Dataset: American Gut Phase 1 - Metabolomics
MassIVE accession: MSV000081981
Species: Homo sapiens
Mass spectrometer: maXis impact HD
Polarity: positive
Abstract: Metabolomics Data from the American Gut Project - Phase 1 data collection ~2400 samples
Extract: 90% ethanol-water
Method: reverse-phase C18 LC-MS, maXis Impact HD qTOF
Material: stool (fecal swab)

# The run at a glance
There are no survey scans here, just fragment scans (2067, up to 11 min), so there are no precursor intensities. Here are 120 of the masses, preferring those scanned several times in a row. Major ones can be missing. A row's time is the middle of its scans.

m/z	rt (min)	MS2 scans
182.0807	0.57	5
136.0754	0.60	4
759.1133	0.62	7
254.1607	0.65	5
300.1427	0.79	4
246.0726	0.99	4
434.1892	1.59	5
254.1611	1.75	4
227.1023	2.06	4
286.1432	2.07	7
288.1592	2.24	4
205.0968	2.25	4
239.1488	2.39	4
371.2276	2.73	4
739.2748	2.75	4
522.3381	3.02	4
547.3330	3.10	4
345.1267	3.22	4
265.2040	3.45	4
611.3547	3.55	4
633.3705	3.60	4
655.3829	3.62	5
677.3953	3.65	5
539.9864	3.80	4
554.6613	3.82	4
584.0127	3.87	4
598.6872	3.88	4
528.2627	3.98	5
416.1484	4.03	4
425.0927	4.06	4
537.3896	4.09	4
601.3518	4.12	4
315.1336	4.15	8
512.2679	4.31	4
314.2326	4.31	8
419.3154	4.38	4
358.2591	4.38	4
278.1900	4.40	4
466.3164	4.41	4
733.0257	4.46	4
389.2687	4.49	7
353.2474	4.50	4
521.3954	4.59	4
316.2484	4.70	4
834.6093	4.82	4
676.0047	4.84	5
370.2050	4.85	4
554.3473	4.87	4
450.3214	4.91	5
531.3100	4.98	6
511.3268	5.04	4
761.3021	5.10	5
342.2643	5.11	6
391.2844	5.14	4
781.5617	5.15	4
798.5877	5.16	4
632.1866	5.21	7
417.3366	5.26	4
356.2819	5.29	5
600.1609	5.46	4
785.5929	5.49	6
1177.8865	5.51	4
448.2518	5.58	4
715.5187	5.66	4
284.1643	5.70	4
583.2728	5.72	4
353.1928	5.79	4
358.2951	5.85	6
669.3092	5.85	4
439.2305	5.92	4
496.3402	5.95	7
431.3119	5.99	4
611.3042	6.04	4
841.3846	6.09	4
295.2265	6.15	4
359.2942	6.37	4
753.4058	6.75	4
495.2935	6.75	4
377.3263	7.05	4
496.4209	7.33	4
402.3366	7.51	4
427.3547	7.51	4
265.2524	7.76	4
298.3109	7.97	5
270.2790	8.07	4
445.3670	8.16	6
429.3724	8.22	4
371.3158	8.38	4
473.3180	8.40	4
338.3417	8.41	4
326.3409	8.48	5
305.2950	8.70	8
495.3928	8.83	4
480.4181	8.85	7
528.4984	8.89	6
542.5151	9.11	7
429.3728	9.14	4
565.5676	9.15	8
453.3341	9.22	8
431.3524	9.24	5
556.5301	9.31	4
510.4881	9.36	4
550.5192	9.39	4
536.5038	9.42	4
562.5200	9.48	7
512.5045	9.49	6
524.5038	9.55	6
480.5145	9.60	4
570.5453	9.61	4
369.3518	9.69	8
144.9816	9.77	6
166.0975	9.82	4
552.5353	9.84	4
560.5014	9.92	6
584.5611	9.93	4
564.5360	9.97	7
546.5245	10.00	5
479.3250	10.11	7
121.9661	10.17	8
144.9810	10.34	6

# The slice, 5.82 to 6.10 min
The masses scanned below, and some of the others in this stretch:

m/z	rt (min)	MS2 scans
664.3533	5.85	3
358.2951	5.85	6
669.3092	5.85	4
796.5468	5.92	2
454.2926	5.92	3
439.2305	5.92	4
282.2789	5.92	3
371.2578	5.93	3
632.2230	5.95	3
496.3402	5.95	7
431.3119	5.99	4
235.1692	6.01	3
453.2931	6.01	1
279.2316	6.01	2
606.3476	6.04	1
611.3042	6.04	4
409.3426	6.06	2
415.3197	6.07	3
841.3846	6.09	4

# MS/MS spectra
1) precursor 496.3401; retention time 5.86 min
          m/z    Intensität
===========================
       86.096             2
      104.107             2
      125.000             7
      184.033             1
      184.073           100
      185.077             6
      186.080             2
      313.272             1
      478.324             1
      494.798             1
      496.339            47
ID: Level 3: LPC 16:0 | C24H50NO7P | [M+H]+.
Annotated peaks:
184.073 = C5H15NO4P+
496.339 = C24H51NO7P+ precursor

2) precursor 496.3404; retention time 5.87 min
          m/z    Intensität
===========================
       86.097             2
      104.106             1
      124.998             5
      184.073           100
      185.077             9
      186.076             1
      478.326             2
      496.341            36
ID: The ion is C24H51NO7P+.
Annotated peaks:
184.073 = C5H15NO4P+
496.341 = C24H51NO7P+ precursor

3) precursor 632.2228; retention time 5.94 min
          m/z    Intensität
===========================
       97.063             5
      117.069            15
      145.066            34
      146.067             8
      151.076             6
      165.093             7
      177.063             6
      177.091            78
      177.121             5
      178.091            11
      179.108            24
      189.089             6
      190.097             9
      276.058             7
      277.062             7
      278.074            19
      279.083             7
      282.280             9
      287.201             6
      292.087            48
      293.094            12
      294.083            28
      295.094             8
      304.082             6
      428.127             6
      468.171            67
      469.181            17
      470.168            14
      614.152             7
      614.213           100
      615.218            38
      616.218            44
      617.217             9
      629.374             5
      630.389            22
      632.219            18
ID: Neutral losses: C6H10O5 to 470.168. No confident formula. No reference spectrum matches.

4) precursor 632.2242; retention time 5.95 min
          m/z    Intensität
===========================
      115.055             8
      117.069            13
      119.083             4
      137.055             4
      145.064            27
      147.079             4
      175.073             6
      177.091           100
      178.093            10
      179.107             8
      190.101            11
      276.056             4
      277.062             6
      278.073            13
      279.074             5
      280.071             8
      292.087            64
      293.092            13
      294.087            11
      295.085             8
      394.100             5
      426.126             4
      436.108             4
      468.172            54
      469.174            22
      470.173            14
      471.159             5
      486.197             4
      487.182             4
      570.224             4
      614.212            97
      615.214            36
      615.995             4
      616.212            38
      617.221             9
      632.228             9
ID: Ion C32H29F3N7O4+; neutral C32H28F3N7O4, RDBE 21; structure open.
Annotated peaks:
115.055 = C6H8FO+
117.069 = C9H9+
145.064 = C10H9O+
295.085 = C20H11N2O+
471.159 = C30H20FN4O+
614.212 = C32H27F3N7O3+ (loss of H2O)

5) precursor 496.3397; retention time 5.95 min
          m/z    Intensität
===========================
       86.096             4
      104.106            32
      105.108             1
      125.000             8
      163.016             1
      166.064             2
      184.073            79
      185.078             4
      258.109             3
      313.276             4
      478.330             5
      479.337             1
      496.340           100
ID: Fragments are those of a lysophosphatidylcholine. Mass fits LPC 16:0, C24H50NO7P, as [M+H]+.
Annotated peaks:
86.096 = C5H12N+
104.106 = C5H14NO+
125.000 = C2H6O4P+
184.073 = C5H15NO4P+
496.340 = C24H51NO7P+ precursor

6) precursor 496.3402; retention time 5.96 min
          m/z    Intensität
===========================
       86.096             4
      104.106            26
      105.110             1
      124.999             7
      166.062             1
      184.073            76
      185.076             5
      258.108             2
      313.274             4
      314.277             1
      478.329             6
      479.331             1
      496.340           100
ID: [M+H]+ of LPC 16:0, C24H50NO7P (rule-based lipid annotation). The spectrum gives chain length, not branching or attachment site.
Annotated peaks:
86.096 = C5H12N+
104.106 = C5H14NO+
124.999 = C2H6O4P+
184.073 = C5H15NO4P+
313.274 = C19H37O3+ (loss of C5H14NO4P)
478.329 = C24H49NO6P+ (loss of H2O)
496.340 = C24H51NO7P+ precursor

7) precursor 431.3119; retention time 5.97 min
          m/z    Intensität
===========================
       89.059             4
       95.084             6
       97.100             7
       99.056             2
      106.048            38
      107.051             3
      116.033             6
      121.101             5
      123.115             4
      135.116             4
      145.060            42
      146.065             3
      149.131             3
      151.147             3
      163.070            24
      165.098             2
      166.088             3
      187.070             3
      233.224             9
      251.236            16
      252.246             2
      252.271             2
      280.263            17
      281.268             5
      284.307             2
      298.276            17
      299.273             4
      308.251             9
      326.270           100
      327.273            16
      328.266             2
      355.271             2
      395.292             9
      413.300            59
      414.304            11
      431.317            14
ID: Tentative composition C22H43N2O6+. A better scan would help confirm this.

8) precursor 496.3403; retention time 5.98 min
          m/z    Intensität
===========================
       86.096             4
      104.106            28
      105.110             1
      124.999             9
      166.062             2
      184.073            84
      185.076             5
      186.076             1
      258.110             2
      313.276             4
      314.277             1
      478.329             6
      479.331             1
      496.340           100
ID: LPC 16:0, C24H50NO7P, [M+H]+; lysophosphatidylcholine by its class-specific fragments. The spectrum gives chain length, not branching or attachment site.
Annotated peaks:
86.096 = C5H12N+
104.106 = C5H14NO+
124.999 = C2H6O4P+
184.073 = C5H15NO4P+
478.329 = C24H49NO6P+ (loss of H2O)
496.340 = C24H51NO7P+ precursor

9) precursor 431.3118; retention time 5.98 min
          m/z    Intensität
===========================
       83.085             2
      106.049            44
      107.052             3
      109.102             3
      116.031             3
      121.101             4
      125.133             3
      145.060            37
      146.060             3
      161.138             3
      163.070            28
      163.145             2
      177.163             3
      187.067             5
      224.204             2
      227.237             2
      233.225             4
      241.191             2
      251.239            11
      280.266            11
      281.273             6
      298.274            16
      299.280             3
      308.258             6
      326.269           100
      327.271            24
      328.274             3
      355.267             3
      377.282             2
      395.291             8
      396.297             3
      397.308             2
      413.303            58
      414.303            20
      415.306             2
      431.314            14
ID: Tentative composition C22H43N2O6+. A better scan would help confirm this.

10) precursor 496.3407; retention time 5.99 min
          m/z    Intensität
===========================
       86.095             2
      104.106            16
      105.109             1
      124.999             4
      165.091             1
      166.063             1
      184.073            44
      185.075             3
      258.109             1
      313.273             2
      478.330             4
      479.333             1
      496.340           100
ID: [M+H]+ of LPC 16:0, C24H50NO7P (rule-based lipid annotation).
Annotated peaks:
86.095 = C5H12N+
104.106 = C5H14NO+
124.999 = C2H6O4P+
184.073 = C5H15NO4P+
313.273 = C19H37O3+ (loss of C5H14NO4P)
496.340 = C24H51NO7P+ precursor

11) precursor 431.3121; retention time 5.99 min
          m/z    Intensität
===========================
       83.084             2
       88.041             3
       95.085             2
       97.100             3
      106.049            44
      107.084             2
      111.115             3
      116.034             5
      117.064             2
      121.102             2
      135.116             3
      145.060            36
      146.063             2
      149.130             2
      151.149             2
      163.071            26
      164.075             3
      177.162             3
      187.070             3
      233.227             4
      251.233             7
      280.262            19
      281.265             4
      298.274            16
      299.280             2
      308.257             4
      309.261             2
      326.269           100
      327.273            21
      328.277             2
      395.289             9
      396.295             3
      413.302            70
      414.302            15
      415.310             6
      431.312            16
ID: C22H43N2O6+; most likely C22H42N2O6 as [M+H]+. No structure assigned. Likely class: Carboxylic acids and derivatives.
Structure candidates for C22H42N2O6 [M+H]+, most likely first:
N-3-hydroxy-13-methyl-hexadecanoyl glycyl-serine, CC(C)CCCCCCCCCCCC(O)CC(=O)NCC(=O)NC(CO)C(=O)O (0.46)
CCCCCCCCCCCCCCC(O)CC(=O)NCC(=O)NC(CO)C(=O)O (in silico) (0.04)
other (0.50)
Annotated peaks:
106.049 = C3H8NO3+
116.034 = C4H6NO3+
145.060 = C5H9N2O3+
163.071 = C5H11N2O4+
280.262 = C18H34NO+ (loss of C4H9NO5)
308.257 = C19H34NO2+ (loss of C3H9NO4)
326.269 = C19H36NO3+ (loss of C3H7NO3)
395.289 = C22H39N2O4+ (loss of 2 H2O)
431.312 = C22H43N2O6+ precursor

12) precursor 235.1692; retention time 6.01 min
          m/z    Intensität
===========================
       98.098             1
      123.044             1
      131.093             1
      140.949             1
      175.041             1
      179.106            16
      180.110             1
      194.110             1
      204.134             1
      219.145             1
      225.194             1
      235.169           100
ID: C15H23O2+; most likely C15H22O2 as [M+H]+. No structure assigned. A better scan would help confirm this.
Annotated peaks:
123.044 = C7H7O2+ (loss of C8H16)
179.106 = C11H15O2+ (loss of C4H8)
235.169 = C15H23O2+ precursor

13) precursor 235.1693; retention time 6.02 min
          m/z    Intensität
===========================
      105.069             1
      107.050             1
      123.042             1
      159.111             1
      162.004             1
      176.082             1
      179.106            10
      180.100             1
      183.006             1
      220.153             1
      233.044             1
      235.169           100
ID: C15H23O2+; most likely C15H22O2 as [M+H]+. No structure assigned.
Structure candidates for C15H22O2 [M+H]+, most likely first:
heptyl 2-methylbenzoate, CCCCCCCOC(=O)c1ccccc1C (0.17)
CCc1ccc(C(=O)OC(CC)C(C)C)cc1 (0.04)
other (0.79)
Annotated peaks:
105.069 = C8H9+ (loss of C7H14O2)
179.106 = C11H15O2+ (loss of C4H8)
235.169 = C15H23O2+ precursor

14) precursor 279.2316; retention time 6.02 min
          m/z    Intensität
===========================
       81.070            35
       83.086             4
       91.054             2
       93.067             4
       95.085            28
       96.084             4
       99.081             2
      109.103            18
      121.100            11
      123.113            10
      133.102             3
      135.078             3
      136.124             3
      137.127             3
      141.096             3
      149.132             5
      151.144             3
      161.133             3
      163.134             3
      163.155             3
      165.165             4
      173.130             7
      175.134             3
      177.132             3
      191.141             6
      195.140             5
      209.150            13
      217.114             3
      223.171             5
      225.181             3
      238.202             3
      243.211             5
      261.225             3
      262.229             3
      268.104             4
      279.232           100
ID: The ion is C18H31O2+. A better scan would help confirm this.

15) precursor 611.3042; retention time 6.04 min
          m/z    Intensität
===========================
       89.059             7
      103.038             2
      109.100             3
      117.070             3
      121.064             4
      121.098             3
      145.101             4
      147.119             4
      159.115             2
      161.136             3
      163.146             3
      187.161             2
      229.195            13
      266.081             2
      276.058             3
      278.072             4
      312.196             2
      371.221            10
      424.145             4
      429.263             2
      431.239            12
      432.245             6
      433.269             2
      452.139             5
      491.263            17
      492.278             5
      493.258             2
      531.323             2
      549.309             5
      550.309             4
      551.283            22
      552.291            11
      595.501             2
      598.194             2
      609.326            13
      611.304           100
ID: Tentative composition C29H48NaO12+. A better scan would help confirm this.
Annotated peaks:
89.059 = C4H9O2+
103.038 = C4H7O3+
121.064 = C8H9O+
145.101 = C11H13+
229.195 = C17H25+
429.263 = C26H37O5+
431.239 = C23H36NaO6+ (loss of C6H12O6)
432.245 = C23H37NaO6+•
491.263 = C27H39O8+
550.309 = C28H47NaO9+•
551.283 = C29H43O10+
552.291 = C29H44O10+•
611.304 = C29H48NaO12+ precursor

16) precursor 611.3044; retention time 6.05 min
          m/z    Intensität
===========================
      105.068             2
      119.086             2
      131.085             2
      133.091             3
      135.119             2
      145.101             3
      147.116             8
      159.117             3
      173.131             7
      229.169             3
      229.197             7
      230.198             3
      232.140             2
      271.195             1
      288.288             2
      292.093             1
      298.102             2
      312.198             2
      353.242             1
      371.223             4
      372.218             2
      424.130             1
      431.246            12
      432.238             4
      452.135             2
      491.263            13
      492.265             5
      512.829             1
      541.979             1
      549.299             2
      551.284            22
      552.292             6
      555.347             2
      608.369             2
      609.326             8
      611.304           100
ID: Tentative composition C29H48NaO12+. A better scan would help confirm this.
Annotated peaks:
119.086 = C9H11+
131.085 = C10H11+
145.101 = C11H13+
147.116 = C11H15+
159.117 = C12H15+
173.131 = C13H17+
431.246 = C18H39O11+ (loss of C11H9NaO)
491.263 = C27H39O8+
551.284 = C29H43O10+
552.292 = C29H44O10+•
611.304 = C29H48NaO12+ precursor

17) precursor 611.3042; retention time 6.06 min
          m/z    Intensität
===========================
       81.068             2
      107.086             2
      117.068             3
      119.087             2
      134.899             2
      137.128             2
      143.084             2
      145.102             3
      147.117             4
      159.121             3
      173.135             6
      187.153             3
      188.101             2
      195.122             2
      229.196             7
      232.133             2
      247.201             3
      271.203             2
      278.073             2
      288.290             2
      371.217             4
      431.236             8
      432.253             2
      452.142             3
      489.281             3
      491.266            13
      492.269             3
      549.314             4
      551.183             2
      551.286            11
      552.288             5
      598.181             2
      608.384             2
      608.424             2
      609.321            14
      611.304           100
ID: Tentative composition C29H48NaO12+. A better scan would help confirm this.

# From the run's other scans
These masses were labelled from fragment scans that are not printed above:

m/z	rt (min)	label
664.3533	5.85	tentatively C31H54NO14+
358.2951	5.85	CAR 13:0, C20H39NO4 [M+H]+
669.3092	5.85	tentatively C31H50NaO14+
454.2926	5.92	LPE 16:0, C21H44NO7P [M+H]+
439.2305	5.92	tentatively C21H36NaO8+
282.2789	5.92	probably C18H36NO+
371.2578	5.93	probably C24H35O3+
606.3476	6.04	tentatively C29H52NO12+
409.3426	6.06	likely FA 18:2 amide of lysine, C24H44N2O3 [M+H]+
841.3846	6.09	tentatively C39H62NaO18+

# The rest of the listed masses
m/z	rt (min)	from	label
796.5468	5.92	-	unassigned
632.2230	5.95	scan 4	C32H29F3N7O4+
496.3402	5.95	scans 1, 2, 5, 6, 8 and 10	LPC 16:0, C24H50NO7P [M+H]+
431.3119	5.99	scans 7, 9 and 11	probably C22H42N2O6 [M+H]+
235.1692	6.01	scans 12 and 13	probably C15H22O2 [M+H]+
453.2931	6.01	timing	probably [M+Na]+ of the molecule that gives 431.3119 (C22H42N2O6)
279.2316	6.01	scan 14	probably C18H31O2+
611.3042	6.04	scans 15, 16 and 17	tentatively C29H48NaO12+
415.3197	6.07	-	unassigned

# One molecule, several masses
- At 5.99 min, 2 masses probably come from one molecule, C22H42N2O6: 431.3119 [M+H]+ and 453.2931 [M+Na]+.